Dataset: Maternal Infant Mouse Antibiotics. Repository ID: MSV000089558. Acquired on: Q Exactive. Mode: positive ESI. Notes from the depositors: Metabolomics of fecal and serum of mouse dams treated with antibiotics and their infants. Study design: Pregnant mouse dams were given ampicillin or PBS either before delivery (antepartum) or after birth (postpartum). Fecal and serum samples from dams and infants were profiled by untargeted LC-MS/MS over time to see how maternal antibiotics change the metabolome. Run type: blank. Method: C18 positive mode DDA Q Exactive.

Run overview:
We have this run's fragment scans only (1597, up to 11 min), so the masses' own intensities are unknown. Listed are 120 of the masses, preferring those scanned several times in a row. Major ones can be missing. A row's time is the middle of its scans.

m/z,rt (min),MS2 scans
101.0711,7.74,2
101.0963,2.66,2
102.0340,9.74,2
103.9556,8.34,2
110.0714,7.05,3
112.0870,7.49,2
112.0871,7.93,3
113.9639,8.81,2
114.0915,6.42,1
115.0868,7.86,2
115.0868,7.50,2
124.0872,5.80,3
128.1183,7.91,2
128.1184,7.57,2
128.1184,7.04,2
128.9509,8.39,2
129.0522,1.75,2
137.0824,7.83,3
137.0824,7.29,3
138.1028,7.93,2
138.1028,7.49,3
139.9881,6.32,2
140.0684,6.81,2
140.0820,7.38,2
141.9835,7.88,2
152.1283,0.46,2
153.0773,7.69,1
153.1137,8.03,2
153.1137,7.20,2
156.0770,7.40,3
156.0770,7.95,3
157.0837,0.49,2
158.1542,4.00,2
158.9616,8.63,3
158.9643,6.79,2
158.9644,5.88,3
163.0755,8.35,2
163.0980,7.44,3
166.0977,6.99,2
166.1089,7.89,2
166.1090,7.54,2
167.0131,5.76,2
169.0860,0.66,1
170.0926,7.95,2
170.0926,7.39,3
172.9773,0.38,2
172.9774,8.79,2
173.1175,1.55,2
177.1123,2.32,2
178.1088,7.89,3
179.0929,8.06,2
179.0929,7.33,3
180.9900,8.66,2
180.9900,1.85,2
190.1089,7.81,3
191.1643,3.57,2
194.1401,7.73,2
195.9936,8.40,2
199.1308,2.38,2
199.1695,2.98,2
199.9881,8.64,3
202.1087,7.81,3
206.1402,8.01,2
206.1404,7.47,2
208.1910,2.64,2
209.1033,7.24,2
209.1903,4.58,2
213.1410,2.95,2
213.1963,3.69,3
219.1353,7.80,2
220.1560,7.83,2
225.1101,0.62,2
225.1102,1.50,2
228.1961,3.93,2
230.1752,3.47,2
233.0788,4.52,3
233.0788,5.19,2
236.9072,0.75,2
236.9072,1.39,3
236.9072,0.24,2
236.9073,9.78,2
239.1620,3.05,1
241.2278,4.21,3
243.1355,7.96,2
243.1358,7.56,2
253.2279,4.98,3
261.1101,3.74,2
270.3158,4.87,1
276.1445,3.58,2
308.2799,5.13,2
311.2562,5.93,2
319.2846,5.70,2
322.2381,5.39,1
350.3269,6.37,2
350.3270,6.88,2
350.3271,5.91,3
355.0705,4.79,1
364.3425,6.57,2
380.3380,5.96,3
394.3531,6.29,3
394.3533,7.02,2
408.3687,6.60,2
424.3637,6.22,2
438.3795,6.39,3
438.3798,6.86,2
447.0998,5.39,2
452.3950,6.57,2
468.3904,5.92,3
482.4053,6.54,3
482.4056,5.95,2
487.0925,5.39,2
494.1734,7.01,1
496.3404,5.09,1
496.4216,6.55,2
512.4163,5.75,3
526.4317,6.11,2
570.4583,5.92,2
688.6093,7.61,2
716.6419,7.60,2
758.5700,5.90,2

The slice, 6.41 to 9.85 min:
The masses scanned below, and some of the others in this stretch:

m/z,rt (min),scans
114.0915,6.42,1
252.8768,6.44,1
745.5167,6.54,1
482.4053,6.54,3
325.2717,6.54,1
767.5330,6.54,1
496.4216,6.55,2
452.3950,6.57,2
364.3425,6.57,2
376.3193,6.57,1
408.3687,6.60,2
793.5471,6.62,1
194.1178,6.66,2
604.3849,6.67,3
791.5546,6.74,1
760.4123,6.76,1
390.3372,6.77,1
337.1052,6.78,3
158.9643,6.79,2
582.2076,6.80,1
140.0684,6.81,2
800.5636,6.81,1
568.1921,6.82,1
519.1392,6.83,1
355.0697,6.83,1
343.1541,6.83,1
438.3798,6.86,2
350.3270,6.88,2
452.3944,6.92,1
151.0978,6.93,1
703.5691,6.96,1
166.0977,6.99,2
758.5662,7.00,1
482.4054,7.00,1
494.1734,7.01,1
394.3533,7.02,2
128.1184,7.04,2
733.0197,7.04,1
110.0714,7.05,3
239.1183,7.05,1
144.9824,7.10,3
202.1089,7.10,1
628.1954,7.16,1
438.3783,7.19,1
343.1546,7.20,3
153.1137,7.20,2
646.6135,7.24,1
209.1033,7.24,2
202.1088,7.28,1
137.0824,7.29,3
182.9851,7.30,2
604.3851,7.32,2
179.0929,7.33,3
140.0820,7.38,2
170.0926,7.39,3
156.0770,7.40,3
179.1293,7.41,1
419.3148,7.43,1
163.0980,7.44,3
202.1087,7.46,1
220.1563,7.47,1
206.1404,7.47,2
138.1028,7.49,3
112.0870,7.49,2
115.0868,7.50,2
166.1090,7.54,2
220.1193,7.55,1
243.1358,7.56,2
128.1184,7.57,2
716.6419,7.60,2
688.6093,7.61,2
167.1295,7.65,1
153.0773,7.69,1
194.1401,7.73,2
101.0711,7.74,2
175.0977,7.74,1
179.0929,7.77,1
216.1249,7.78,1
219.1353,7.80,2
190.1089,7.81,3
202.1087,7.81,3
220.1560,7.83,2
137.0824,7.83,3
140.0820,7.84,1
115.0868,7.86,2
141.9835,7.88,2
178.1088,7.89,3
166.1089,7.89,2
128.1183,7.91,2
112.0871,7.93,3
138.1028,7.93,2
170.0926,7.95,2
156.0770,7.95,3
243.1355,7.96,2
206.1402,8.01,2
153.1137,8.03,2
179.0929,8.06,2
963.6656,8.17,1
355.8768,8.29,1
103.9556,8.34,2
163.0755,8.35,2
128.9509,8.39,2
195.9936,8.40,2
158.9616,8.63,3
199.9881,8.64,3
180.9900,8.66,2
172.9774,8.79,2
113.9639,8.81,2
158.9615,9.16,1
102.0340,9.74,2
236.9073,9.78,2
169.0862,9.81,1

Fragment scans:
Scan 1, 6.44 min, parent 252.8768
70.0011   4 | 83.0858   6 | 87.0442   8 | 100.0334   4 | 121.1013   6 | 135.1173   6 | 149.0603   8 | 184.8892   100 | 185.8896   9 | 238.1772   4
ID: Unassigned.

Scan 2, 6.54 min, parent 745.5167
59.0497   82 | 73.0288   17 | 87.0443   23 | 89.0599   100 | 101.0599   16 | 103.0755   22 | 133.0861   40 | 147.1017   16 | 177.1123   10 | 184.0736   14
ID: Fragments with one fitting formula: 147.1017 C7H15O3+, 133.0861 C6H13O3+, 103.0755 C5H11O2+, 101.0599 C5H9O2+, 89.0599 C4H9O2+, 87.0443 C4H7O2+, 73.0288 C3H5O2+, 59.0497 C3H7O+. Possible markers: 133.0861 (polyethylene glycol unit), 89.0599 (polyethylene glycol unit).

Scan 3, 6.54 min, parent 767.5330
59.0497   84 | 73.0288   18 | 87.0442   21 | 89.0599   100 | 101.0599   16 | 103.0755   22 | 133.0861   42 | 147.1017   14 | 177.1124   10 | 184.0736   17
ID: Fragments with one fitting formula: 147.1017 C7H15O3+, 133.0861 C6H13O3+, 103.0755 C5H11O2+, 101.0599 C5H9O2+, 89.0599 C4H9O2+, 87.0442 C4H7O2+, 73.0288 C3H5O2+, 59.0497 C3H7O+. Possible markers: 133.0861 (polyethylene glycol unit), 89.0599 (polyethylene glycol unit).

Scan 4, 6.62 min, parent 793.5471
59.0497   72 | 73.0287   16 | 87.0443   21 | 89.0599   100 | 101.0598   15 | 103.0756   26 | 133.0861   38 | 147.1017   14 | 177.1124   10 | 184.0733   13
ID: Fragments with one fitting formula: 147.1017 C7H15O3+, 133.0861 C6H13O3+, 103.0756 C5H11O2+, 101.0598 C5H9O2+, 89.0599 C4H9O2+, 87.0443 C4H7O2+, 73.0287 C3H5O2+, 59.0497 C3H7O+. Possible markers: 133.0861 (polyethylene glycol unit), 89.0599 (polyethylene glycol unit).

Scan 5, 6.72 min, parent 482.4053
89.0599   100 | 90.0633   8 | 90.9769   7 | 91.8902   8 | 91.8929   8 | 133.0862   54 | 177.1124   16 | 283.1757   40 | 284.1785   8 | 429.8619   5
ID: Likely formula C25H52O7 ([M+NH4]+, ion C25H56NO7+). A better scan would help confirm this.
Peak assignments: 283.1757 C12H27O7+
Possible structures for C25H52O7 [M+NH4]+ (probability): CCCCCCCCCCCCCOCCOCCOCCOCCOCCOCCO, p=25%; CCCCCCCCCCCC(C)OCCOCCOCCOCCOCCOCCO (in silico), p=5%; something else, p=70%

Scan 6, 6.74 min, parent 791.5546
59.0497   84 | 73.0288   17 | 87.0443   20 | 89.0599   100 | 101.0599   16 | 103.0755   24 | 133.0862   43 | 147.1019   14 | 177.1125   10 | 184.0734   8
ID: The ion is C44H81NaO8P+. This ion alone may not settle the call.
Peak assignments: 59.0497 C3H7O+; 73.0288 C3H5O2+; 87.0443 C4H7O2+; 101.0599 C5H9O2+; 103.0755 C5H11O2+; 147.1019 C7H15O3+

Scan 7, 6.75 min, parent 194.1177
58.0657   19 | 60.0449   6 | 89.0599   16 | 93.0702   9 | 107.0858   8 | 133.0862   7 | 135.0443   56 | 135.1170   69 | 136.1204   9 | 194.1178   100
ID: Best ion formula, uncertain: C11H16NO2+.
Peak assignments: 58.0657 C3H8N+; 60.0449 C2H6NO+; 93.0702 C7H9+; 107.0858 C8H11+ (loss of C3H5NO2); 135.0443 C8H7O2+ (loss of C3H9N); 135.1170 C10H15+ (loss of CHNO2); 194.1178 C11H16NO2+ (precursor)

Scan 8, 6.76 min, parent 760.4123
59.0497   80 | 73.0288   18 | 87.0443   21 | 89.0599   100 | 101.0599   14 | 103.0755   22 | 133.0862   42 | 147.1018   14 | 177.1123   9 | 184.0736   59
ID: Fragments with one fitting formula: 147.1018 C7H15O3+, 133.0862 C6H13O3+, 103.0755 C5H11O2+, 101.0599 C5H9O2+, 89.0599 C4H9O2+, 87.0443 C4H7O2+, 73.0288 C3H5O2+, 59.0497 C3H7O+. Possible markers: 133.0862 (polyethylene glycol unit), 89.0599 (polyethylene glycol unit).

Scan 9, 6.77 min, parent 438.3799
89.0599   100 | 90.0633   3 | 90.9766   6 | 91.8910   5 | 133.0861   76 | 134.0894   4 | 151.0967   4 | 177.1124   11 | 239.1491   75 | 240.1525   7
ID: Likely formula C23H48O6 ([M+NH4]+, ion C23H52NO6+). Likely class: Organooxygen compounds.
Peak assignments: 151.0967 C6H15O4+; 239.1491 C10H23O6+
Possible structures for C23H48O6 [M+NH4]+ (probability): 2-[2-[2-[2-(2-tridecoxyethoxy)ethoxy]ethoxy]ethoxy]ethanol, CCCCCCCCCCCCCOCCOCCOCCOCCOCCO, p=13%; CCCCCCCCCCCC(C)OCCOCCOCCOCCOCCO (in silico), p=8%; CCCCCCCC(CCCCC)OCCOCCOCCOCCOCCO, p=3%; something else, p=76%

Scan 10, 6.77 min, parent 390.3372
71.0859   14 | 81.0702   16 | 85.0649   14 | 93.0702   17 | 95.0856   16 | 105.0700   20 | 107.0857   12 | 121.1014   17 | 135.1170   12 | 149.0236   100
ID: Best ion formula, uncertain: C25H44NO2+. A better scan would help confirm this.
Peak assignments: 71.0859 C5H11+; 81.0702 C6H9+; 85.0649 C5H9O+; 93.0702 C7H9+; 95.0856 C7H11+; 105.0700 C8H9+; 107.0857 C8H11+; 121.1014 C9H13+; 135.1170 C10H15+

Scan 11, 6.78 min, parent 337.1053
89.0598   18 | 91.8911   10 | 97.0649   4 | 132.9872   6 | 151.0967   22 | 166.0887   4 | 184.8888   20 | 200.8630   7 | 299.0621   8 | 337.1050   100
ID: Best ion formula, uncertain: C18H18NaO5+. A better scan would help confirm this.

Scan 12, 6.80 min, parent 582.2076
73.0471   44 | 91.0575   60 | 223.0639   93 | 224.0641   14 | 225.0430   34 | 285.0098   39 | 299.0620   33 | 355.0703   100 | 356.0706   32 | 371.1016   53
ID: Likely siloxane background ion.

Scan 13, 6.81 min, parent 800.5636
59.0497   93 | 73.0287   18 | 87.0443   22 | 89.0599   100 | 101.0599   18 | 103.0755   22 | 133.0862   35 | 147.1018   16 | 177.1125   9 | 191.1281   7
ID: Fragments with one fitting formula: 147.1018 C7H15O3+, 133.0862 C6H13O3+, 103.0755 C5H11O2+, 101.0599 C5H9O2+, 89.0599 C4H9O2+, 87.0443 C4H7O2+, 73.0287 C3H5O2+, 59.0497 C3H7O+. Possible markers: 133.0862 (polyethylene glycol unit), 89.0599 (polyethylene glycol unit).

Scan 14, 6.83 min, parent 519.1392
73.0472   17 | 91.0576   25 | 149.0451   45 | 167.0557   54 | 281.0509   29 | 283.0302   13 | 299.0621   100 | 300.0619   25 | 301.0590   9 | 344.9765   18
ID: Fragments with one fitting formula: 149.0451 C5H9O5+.

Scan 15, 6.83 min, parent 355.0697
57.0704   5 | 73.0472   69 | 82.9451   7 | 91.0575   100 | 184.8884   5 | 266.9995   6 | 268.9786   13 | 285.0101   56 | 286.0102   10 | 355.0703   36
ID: Likely siloxane background ion.

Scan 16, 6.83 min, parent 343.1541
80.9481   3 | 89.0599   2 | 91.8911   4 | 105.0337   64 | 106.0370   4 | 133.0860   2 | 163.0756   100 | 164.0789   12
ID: Tentatively Di(propylene glycol) dibenzoate, CC(COCC(C)OC(=O)c1ccccc1)OC(=O)c1ccccc1 (C20H22O5, [M+H]+).
Peak assignments: 105.0337 C7H5O+; 163.0756 C10H11O2+
Possible structures for C20H22O5 [M+H]+ (probability): Di(propylene glycol) dibenzoate, CC(COCC(C)OC(=O)c1ccccc1)OC(=O)c1ccccc1, p=61%; 2-(2-benzoyloxypropoxy)propyl benzoate, CC(COC(=O)c1ccccc1)OCC(C)OC(=O)c1ccccc1, p=11%; 3-(3-benzoyloxypropoxy)propyl benzoate, O=C(OCCCOCCCOC(=O)c1ccccc1)c1ccccc1, p=10%; 2-(1-benzoyloxypropan-2-yloxy)propyl benzoate, CC(COC(=O)c1ccccc1)OC(C)COC(=O)c1ccccc1, p=9%; something else, p=9%

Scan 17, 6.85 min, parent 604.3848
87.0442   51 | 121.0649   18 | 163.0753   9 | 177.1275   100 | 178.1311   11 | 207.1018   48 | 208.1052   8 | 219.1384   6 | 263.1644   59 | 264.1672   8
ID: [M+NH4]+ of C34H50O8, probably Cc1cc(CCC(=O)OCCOCCOCCOC(=O)CCc2cc(C)c(O)c(C(C)(C)C)c2)cc(C(C)(C)C)c1O. Likely class: Benzene and substituted derivatives.
Peak assignments: 87.0442 C4H7O2+; 121.0649 C8H9O+; 163.0753 C10H11O2+; 177.1275 C12H17O+; 207.1018 C12H15O3+; 219.1384 C14H19O2+; 263.1644 C16H23O3+
Possible structures for C34H50O8 [M+NH4]+ (probability): Cc1cc(CCC(=O)OCCOCCOCCOC(=O)CCc2cc(C)c(O)c(C(C)(C)C)c2)cc(C(C)(C)C)c1O, p=85%; something else, p=15%

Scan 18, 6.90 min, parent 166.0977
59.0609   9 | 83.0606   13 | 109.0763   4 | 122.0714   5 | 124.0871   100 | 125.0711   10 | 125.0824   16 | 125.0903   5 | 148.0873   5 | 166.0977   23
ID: Likely formula C8H11N3O ([M+H]+, ion C8H12N3O+).
Peak assignments: 59.0609 C2H7N2+; 83.0606 C4H7N2+ (loss of C4H5NO); 109.0763 C6H9N2+ (loss of C2H3NO); 122.0714 C6H8N3+ (loss of C2H4O); 124.0871 C6H10N3+ (loss of C2H2O); 125.0711 C6H9N2O+ (loss of C2H3N); 148.0873 C8H10N3+ (loss of H2O); 166.0977 C8H12N3O+ (precursor)
Possible structures for C8H11N3O [M+H]+ (probability): N-(2,5-dimethylpyrimidin-4-yl)acetamide, CC(=O)Nc1nc(C)ncc1C (in silico), p=9%; CC(=O)Nc1cnc(C)nc1C (in silico), p=4%; CC(=O)Nc1nc(C)cnc1C (in silico), p=4%; something else, p=83%

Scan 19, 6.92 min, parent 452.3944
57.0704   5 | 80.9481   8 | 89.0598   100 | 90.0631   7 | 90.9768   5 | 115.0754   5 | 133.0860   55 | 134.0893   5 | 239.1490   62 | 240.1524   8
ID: [M+NH4]+ of C24H50O6; probably CCCCCCCCCCCCCCOCCOCCOCCOCCOCCO or a near isomer.
Peak assignments: 57.0704 C4H9+; 115.0754 C6H11O2+; 239.1490 C10H23O6+

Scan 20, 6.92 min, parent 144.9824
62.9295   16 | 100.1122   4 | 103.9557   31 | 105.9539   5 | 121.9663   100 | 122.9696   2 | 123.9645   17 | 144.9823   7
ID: Likely inorganic or metal-containing ion.

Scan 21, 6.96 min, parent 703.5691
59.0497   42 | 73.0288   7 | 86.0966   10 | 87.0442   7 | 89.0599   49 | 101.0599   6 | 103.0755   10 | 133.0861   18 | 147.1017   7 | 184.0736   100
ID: Fragments with one fitting formula: 147.1017 C7H15O3+, 133.0861 C6H13O3+, 103.0755 C5H11O2+, 101.0599 C5H9O2+, 89.0599 C4H9O2+, 87.0442 C4H7O2+, 86.0966 C5H12N+, 73.0288 C3H5O2+, 59.0497 C3H7O+. Possible markers: 133.0861 (polyethylene glycol unit), 89.0599 (polyethylene glycol unit).

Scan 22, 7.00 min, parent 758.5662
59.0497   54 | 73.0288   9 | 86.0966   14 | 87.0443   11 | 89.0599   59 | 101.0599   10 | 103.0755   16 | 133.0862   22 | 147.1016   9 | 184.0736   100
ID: Fragments with one fitting formula: 147.1016 C7H15O3+, 133.0862 C6H13O3+, 103.0755 C5H11O2+, 101.0599 C5H9O2+, 89.0599 C4H9O2+, 87.0443 C4H7O2+, 86.0966 C5H12N+, 73.0288 C3H5O2+, 59.0497 C3H7O+. Possible markers: 133.0862 (polyethylene glycol unit), 89.0599 (polyethylene glycol unit).

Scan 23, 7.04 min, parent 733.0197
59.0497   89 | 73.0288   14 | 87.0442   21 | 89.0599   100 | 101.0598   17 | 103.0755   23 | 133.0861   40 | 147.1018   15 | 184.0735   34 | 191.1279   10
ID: Fragments with one fitting formula: 147.1018 C7H15O3+, 133.0861 C6H13O3+, 103.0755 C5H11O2+, 101.0598 C5H9O2+, 89.0599 C4H9O2+, 87.0442 C4H7O2+, 73.0288 C3H5O2+, 59.0497 C3H7O+. Possible markers: 133.0861 (polyethylene glycol unit), 89.0599 (polyethylene glycol unit).

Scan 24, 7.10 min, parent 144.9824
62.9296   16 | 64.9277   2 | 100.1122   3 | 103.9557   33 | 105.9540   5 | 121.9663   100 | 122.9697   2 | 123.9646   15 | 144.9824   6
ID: Likely inorganic or metal-containing ion.

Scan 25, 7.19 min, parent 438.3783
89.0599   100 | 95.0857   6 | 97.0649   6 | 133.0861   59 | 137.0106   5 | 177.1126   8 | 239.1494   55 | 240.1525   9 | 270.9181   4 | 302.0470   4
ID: Likely formula C23H48O6 ([M+NH4]+, ion C23H52NO6+).
Peak assignments: 95.0857 C7H11+; 97.0649 C6H9O+; 239.1494 C10H23O6+
Possible structures for C23H48O6 [M+NH4]+ (probability): 2-[2-[2-[2-(2-tridecoxyethoxy)ethoxy]ethoxy]ethoxy]ethanol, CCCCCCCCCCCCCOCCOCCOCCOCCOCCO, p=13%; CCCCCCCCCCCC(C)OCCOCCOCCOCCOCCO (in silico), p=8%; CCCCCCCC(CCCCC)OCCOCCOCCOCCOCCO, p=3%; something else, p=76%

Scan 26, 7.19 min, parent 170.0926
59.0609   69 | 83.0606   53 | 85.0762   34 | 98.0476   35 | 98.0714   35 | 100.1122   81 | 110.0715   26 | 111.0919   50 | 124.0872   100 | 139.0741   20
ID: Likely formula C7H11N3O2 ([M+H]+, ion C7H12N3O2+).
Peak assignments: 59.0609 C2H7N2+; 83.0606 C4H7N2+ (loss of C3H5NO2); 85.0762 C4H9N2+ (loss of C3H3NO2); 98.0714 C4H8N3+ (loss of C3H4O2); 110.0715 C5H8N3+ (loss of C2H4O2); 111.0919 C6H11N2+ (loss of CHNO2); 124.0872 C6H10N3+ (loss of CH2O2); 139.0741 C6H9N3O+•
Possible structures (probability): 1-Methyl-L-histidine, Cn1cnc(CC(N)C(=O)O)c1 as [M+H]+, p=6%; 3-methylhistidine, C[n+]1c[nH]cc1CC(N)C(=O)O as [M+H]+, p=6%; 2-(1H-imidazol-5-ylmethylamino)propanoic acid, CC(NCc1cnc[nH]1)C(=O)O as [M+H]+, p=4%; something else, p=84%

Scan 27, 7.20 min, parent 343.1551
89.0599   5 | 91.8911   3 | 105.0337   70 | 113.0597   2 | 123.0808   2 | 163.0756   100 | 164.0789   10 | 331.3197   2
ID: Tentatively Di(propylene glycol) dibenzoate, CC(COCC(C)OC(=O)c1ccccc1)OC(=O)c1ccccc1 (C20H22O5, [M+H]+). Likely class: Benzene and substituted derivatives.
Peak assignments: 105.0337 C7H5O+; 163.0756 C10H11O2+
Possible structures for C20H22O5 [M+H]+ (probability): Di(propylene glycol) dibenzoate, CC(COCC(C)OC(=O)c1ccccc1)OC(=O)c1ccccc1, p=61%; 2-(2-benzoyloxypropoxy)propyl benzoate, CC(COC(=O)c1ccccc1)OCC(C)OC(=O)c1ccccc1, p=11%; 3-(3-benzoyloxypropoxy)propyl benzoate, O=C(OCCCOCCCOC(=O)c1ccccc1)c1ccccc1, p=10%; 2-(1-benzoyloxypropan-2-yloxy)propyl benzoate, CC(COC(=O)c1ccccc1)OC(C)COC(=O)c1ccccc1, p=9%; something else, p=9%

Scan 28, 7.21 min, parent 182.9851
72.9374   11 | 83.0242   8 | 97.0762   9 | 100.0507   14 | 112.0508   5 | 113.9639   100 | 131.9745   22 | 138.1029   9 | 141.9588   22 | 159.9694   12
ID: Likely inorganic or metal-containing ion.

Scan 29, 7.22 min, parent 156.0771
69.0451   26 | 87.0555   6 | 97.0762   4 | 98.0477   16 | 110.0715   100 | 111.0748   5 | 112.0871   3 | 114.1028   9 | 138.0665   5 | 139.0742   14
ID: [M+H]+ of C6H9N3O2, probably histidine, NC(Cc1c[nH]cn1)C(=O)O.
Peak assignments: 69.0451 C3H5N2+ (loss of C3H5NO2); 87.0555 C3H7N2O+ (loss of C3H3NO); 97.0762 C5H9N2+ (loss of CHNO2); 110.0715 C5H8N3+ histidine immonium; 138.0665 C6H8N3O+ (loss of H2O); 139.0742 C6H9N3O+•
Possible structures for C6H9N3O2 [M+H]+ (probability): histidine, NC(Cc1c[nH]cn1)C(=O)O, p=78%; something else, p=22%

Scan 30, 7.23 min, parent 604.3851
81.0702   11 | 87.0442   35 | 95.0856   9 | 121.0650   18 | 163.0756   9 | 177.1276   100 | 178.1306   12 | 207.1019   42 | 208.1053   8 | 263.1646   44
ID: [M+NH4]+ of C34H50O8, probably Cc1cc(CCC(=O)OCCOCCOCCOC(=O)CCc2cc(C)c(O)c(C(C)(C)C)c2)cc(C(C)(C)C)c1O. Likely class: Benzene and substituted derivatives.
Peak assignments: 81.0702 C6H9+; 87.0442 C4H7O2+; 95.0856 C7H11+; 121.0650 C8H9O+; 163.0756 C10H11O2+; 177.1276 C12H17O+; 207.1019 C12H15O3+; 263.1646 C16H23O3+
Possible structures for C34H50O8 [M+NH4]+ (probability): Cc1cc(CCC(=O)OCCOCCOCCOC(=O)CCc2cc(C)c(O)c(C(C)(C)C)c2)cc(C(C)(C)C)c1O, p=84%; something else, p=16%

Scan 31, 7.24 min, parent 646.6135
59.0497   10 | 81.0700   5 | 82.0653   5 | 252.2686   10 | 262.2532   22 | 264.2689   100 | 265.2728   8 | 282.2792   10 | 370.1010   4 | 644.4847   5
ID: The fragments point to ceramide: Cer 18:1;O2/24:2, C42H79NO3, [M+H]+. Double-bond positions are not determined.
Peak assignments: 59.0497 C3H7O+; 81.0700 C6H9+; 82.0653 C5H8N+; 252.2686 C17H34N+; 262.2532 C18H32N+; 264.2689 C18H34N+; 282.2792 C18H36NO+

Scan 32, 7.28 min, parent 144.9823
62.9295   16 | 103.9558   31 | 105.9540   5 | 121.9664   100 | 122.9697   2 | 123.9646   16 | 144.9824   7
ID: Likely inorganic or metal-containing ion.

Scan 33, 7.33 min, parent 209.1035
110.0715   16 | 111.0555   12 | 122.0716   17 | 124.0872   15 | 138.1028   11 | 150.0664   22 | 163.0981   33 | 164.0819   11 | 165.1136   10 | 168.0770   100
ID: Best ion formula, uncertain: C9H13N4O2+.
Peak assignments: 110.0715 C5H8N3+ (loss of C4H5NO2); 111.0555 C5H7N2O+ (loss of C4H6N2O); 122.0716 C6H8N3+ (loss of C3H5NO2); 124.0872 C6H10N3+ (loss of C3H3NO2); 138.1028 C7H12N3+ (loss of C2HNO2); 150.0664 C7H8N3O+ (loss of C2H5NO); 163.0981 C8H11N4+ (loss of CH2O2); 164.0819 C8H10N3O+ (loss of CH3NO); 165.1136 C8H13N4+ (loss of CO2); 168.0770 C7H10N3O2+ (loss of C2H3N)

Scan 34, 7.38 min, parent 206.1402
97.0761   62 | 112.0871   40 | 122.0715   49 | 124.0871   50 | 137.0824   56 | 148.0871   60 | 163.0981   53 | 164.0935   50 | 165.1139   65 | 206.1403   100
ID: Best ion formula, uncertain: C10H16N5+.
Peak assignments: 97.0761 C5H9N2+; 112.0871 C5H10N3+ (loss of C5H6N2); 122.0715 C6H8N3+ (loss of C4H8N2); 124.0871 C6H10N3+ (loss of C4H6N2); 137.0824 C6H9N4+ (loss of C4H7N); 148.0871 C8H10N3+ (loss of C2H6N2); 163.0981 C8H11N4+ (loss of C2H5N); 164.0935 C7H10N5+ (loss of C3H6); 165.1139 C8H13N4+ (loss of C2H3N); 206.1403 C10H16N5+ (precursor)

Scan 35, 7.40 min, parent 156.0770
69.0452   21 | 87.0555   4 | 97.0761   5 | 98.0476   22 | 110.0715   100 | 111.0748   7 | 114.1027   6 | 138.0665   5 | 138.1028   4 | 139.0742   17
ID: [M+H]+ of C6H9N3O2, probably histidine, NC(Cc1c[nH]cn1)C(=O)O.
Peak assignments: 69.0452 C3H5N2+ (loss of C3H5NO2); 87.0555 C3H7N2O+ (loss of C3H3NO); 97.0761 C5H9N2+ (loss of CHNO2); 110.0715 C5H8N3+ histidine immonium; 138.0665 C6H8N3O+ (loss of H2O); 139.0742 C6H9N3O+•
Possible structures for C6H9N3O2 [M+H]+ (probability): histidine, NC(Cc1c[nH]cn1)C(=O)O, p=78%; something else, p=22%

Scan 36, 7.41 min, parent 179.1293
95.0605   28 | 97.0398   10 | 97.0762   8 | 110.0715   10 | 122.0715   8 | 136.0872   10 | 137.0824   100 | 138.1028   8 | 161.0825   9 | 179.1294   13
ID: The ion is C9H15N4+.
Peak assignments: 95.0605 C5H7N2+ (loss of C4H8N2); 97.0762 C5H9N2+ (loss of C4H6N2); 110.0715 C5H8N3+ (loss of C4H7N); 122.0715 C6H8N3+ (loss of C3H7N); 136.0872 C7H10N3+ (loss of C2H5N); 137.0824 C6H9N4+ (loss of C3H6); 138.1028 C7H12N3+ (loss of C2H3N); 179.1294 C9H15N4+ (precursor)

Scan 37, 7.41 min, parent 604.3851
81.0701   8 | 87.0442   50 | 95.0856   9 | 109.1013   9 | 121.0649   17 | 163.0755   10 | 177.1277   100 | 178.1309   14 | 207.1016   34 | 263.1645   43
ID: [M+NH4]+ of C34H50O8, probably Cc1cc(CCC(=O)OCCOCCOCCOC(=O)CCc2cc(C)c(O)c(C(C)(C)C)c2)cc(C(C)(C)C)c1O. Likely class: Benzene and substituted derivatives.
Peak assignments: 81.0701 C6H9+; 87.0442 C4H7O2+; 95.0856 C7H11+; 109.1013 C8H13+; 121.0649 C8H9O+; 163.0755 C10H11O2+; 177.1277 C12H17O+; 207.1016 C12H15O3+; 263.1645 C16H23O3+
Possible structures for C34H50O8 [M+NH4]+ (probability): Cc1cc(CCC(=O)OCCOCCOCCOC(=O)CCc2cc(C)c(O)c(C(C)(C)C)c2)cc(C(C)(C)C)c1O, p=83%; something else, p=17%

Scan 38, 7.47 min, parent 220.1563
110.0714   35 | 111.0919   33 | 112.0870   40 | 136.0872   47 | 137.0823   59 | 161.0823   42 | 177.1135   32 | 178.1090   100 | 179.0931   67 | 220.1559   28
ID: Best ion formula, uncertain: C11H18N5+.
Peak assignments: 110.0714 C5H8N3+; 111.0919 C6H11N2+; 112.0870 C5H10N3+; 136.0872 C7H10N3+ (loss of C4H8N2); 137.0823 C6H9N4+ (loss of C5H9N); 161.0823 C8H9N4+ (loss of C3H9N); 178.1090 C8H12N5+ (loss of C3H6); 220.1559 C11H18N5+ (precursor)

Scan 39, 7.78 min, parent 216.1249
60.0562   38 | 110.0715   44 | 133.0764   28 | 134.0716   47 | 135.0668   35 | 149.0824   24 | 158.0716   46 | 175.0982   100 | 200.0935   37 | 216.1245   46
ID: Best ion formula, uncertain: C11H14N5+.
Peak assignments: 110.0715 C5H8N3+; 133.0764 C8H9N2+ (loss of C3H5N3); 134.0716 C7H8N3+ (loss of C4H6N2); 135.0668 C6H7N4+ (loss of C5H7N); 149.0824 C7H9N4+ (loss of C4H5N); 158.0716 C9H8N3+ (loss of C2H6N2); 175.0982 C9H11N4+ (loss of C2H3N); 200.0935 C10H10N5+ (loss of CH4); 216.1245 C11H14N5+ (precursor)

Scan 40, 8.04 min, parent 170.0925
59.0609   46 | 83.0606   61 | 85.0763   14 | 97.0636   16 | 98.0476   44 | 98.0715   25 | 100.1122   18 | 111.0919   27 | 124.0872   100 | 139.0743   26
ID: Likely formula C7H11N3O2 ([M+H]+, ion C7H12N3O2+).
Peak assignments: 59.0609 C2H7N2+; 83.0606 C4H7N2+ (loss of C3H5NO2); 85.0763 C4H9N2+ (loss of C3H3NO2); 98.0715 C4H8N3+ (loss of C3H4O2); 111.0919 C6H11N2+ (loss of CHNO2); 124.0872 C6H10N3+ (loss of CH2O2); 139.0743 C6H9N3O+•

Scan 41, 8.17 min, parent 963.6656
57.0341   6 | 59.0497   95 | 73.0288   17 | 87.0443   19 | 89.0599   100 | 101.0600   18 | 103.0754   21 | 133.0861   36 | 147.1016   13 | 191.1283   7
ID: Fragments with one fitting formula: 147.1016 C7H15O3+, 133.0861 C6H13O3+, 103.0754 C5H11O2+, 101.0600 C5H9O2+, 89.0599 C4H9O2+, 87.0443 C4H7O2+, 73.0288 C3H5O2+, 59.0497 C3H7O+, 57.0341 C3H5O+. Possible markers: 133.0861 (polyethylene glycol unit), 89.0599 (polyethylene glycol unit).

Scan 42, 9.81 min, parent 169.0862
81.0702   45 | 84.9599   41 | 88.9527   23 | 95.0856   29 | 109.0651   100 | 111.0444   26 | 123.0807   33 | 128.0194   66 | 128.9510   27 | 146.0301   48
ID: Likely formula C9H12O3 ([M+H]+, ion C9H13O3+).
Peak assignments: 81.0702 C6H9+ (loss of C3H4O3); 95.0856 C7H11+ (loss of C2H2O3); 109.0651 C7H9O+ (loss of C2H4O2); 111.0444 C6H7O2+ (loss of C3H6O); 123.0807 C8H11O+ (loss of CH2O2)
Possible structures for C9H12O3 [M+H]+ (probability): 3,5-dimethyl-5-(2-oxopropyl)furan-2-one, CC(=O)CC1(C)C=C(C)C(=O)O1, p=19%; 3-methyl-2-(3-oxobutyl)-2H-furan-5-one, CC(=O)CCC1OC(=O)C=C1C, p=8%; CC(=O)CCC1=C(C)COC1=O (in silico), p=7%; CC(=O)CC1OC(=O)C(C)=C1C (in silico), p=3%; something else, p=63%

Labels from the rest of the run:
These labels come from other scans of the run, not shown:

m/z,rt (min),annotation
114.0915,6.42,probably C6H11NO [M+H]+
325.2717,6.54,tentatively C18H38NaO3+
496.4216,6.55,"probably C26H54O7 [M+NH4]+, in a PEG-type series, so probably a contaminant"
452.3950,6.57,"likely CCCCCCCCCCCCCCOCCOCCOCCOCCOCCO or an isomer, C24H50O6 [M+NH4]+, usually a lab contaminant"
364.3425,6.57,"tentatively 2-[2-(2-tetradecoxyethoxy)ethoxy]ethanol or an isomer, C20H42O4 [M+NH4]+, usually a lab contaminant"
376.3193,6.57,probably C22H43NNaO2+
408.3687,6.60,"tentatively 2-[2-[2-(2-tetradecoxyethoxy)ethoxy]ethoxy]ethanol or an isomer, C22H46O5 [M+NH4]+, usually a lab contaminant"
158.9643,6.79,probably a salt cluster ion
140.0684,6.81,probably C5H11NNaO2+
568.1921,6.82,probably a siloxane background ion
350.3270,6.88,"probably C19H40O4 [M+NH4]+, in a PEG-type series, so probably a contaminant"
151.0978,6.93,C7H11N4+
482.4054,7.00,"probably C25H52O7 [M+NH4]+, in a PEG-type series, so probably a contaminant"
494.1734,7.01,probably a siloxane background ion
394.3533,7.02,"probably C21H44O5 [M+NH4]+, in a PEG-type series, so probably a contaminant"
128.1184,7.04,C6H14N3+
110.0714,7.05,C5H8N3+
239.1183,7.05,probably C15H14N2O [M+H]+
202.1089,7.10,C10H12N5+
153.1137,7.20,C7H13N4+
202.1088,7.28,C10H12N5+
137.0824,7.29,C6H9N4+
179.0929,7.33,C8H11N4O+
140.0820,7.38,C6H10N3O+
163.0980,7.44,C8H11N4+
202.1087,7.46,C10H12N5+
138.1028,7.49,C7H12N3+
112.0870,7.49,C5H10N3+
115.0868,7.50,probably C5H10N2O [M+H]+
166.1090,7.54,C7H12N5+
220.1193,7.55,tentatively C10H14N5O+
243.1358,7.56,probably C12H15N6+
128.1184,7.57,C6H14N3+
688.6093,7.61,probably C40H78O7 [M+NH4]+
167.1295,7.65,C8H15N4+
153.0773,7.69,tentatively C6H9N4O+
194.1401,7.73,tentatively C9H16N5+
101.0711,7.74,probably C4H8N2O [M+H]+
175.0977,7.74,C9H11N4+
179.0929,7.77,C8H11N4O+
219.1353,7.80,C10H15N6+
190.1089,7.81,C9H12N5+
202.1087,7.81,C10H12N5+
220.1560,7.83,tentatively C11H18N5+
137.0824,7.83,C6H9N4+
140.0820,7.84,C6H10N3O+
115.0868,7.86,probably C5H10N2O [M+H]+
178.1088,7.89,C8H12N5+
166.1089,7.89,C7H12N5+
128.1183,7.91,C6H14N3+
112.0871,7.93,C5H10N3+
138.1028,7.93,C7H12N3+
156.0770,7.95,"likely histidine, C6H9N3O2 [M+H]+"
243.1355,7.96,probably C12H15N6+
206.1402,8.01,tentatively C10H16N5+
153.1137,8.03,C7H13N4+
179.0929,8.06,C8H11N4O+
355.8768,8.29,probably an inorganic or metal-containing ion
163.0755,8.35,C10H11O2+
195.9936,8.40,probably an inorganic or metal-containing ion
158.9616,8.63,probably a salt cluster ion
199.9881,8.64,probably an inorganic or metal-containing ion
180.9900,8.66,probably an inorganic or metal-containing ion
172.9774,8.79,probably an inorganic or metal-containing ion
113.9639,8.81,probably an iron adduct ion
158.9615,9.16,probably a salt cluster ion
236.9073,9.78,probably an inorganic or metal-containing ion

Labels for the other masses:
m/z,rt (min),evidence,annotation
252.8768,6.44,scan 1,unknown
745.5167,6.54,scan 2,unknown
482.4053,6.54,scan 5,"probably C25H52O7 [M+NH4]+, in a PEG-type series, so probably a contaminant"
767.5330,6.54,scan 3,unknown
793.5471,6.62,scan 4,unknown
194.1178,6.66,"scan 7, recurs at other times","tentatively C11H16NO2+ (perhaps background, or a peak's tail)"
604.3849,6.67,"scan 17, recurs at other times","likely Cc1cc(CCC(=O)OCCOCCOCCOC(=O)CCc2cc(C)c(O)c(C(C)(C)C)c2)cc(C(C)(C)C)c1O, C34H50O8 [M+NH4]+, usually a lab contaminant (perhaps background, or a peak's tail)"
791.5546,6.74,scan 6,probably C44H81NaO8P+
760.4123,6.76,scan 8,unknown
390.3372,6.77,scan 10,tentatively C25H44NO2+
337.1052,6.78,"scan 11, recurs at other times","tentatively C18H18NaO5+ (perhaps background, or a peak's tail)"
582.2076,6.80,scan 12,probably a siloxane background ion
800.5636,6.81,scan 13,unknown
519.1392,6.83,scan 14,unknown
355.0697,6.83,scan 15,probably a siloxane background ion
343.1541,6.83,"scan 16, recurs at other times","tentatively Di(propylene glycol) dibenzoate, C20H22O5 [M+H]+, usually a lab contaminant (perhaps background, or a peak's tail)"
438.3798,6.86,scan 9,"probably C23H48O6 [M+NH4]+, in a PEG-type series, so probably a contaminant"
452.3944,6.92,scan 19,"likely CCCCCCCCCCCCCCOCCOCCOCCOCCOCCO or an isomer, C24H50O6 [M+NH4]+, usually a lab contaminant"
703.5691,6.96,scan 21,unknown
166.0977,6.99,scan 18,probably C8H11N3O [M+H]+
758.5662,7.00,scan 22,unknown
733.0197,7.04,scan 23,unknown
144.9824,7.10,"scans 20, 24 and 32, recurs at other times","probably an inorganic or metal-containing ion (perhaps background, or a peak's tail)"
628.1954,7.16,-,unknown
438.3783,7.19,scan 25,"probably C23H48O6 [M+NH4]+, in a PEG-type series, so probably a contaminant"
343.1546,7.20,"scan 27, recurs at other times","tentatively Di(propylene glycol) dibenzoate, C20H22O5 [M+H]+, usually a lab contaminant (perhaps background, or a peak's tail)"
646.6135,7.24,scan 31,"Cer 18:1;O2/24:2, C42H79NO3 [M+H]+"
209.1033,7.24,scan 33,tentatively C9H13N4O2+
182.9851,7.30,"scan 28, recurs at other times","probably an inorganic or metal-containing ion (perhaps background, or a peak's tail)"
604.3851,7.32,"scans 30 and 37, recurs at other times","likely Cc1cc(CCC(=O)OCCOCCOCCOC(=O)CCc2cc(C)c(O)c(C(C)(C)C)c2)cc(C(C)(C)C)c1O, C34H50O8 [M+NH4]+, usually a lab contaminant (perhaps background, or a peak's tail)"
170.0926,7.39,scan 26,probably C7H11N3O2 [M+H]+
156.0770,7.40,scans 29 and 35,"likely histidine, C6H9N3O2 [M+H]+"
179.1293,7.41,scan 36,C9H15N4+
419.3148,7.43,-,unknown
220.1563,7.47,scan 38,tentatively C11H18N5+
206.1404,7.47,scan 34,tentatively C10H16N5+
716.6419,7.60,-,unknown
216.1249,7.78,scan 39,tentatively C11H14N5+
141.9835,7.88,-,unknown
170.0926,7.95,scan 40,probably C7H11N3O2 [M+H]+
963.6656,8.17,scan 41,unknown
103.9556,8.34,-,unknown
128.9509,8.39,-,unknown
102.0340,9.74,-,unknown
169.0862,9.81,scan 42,probably C9H12O3 [M+H]+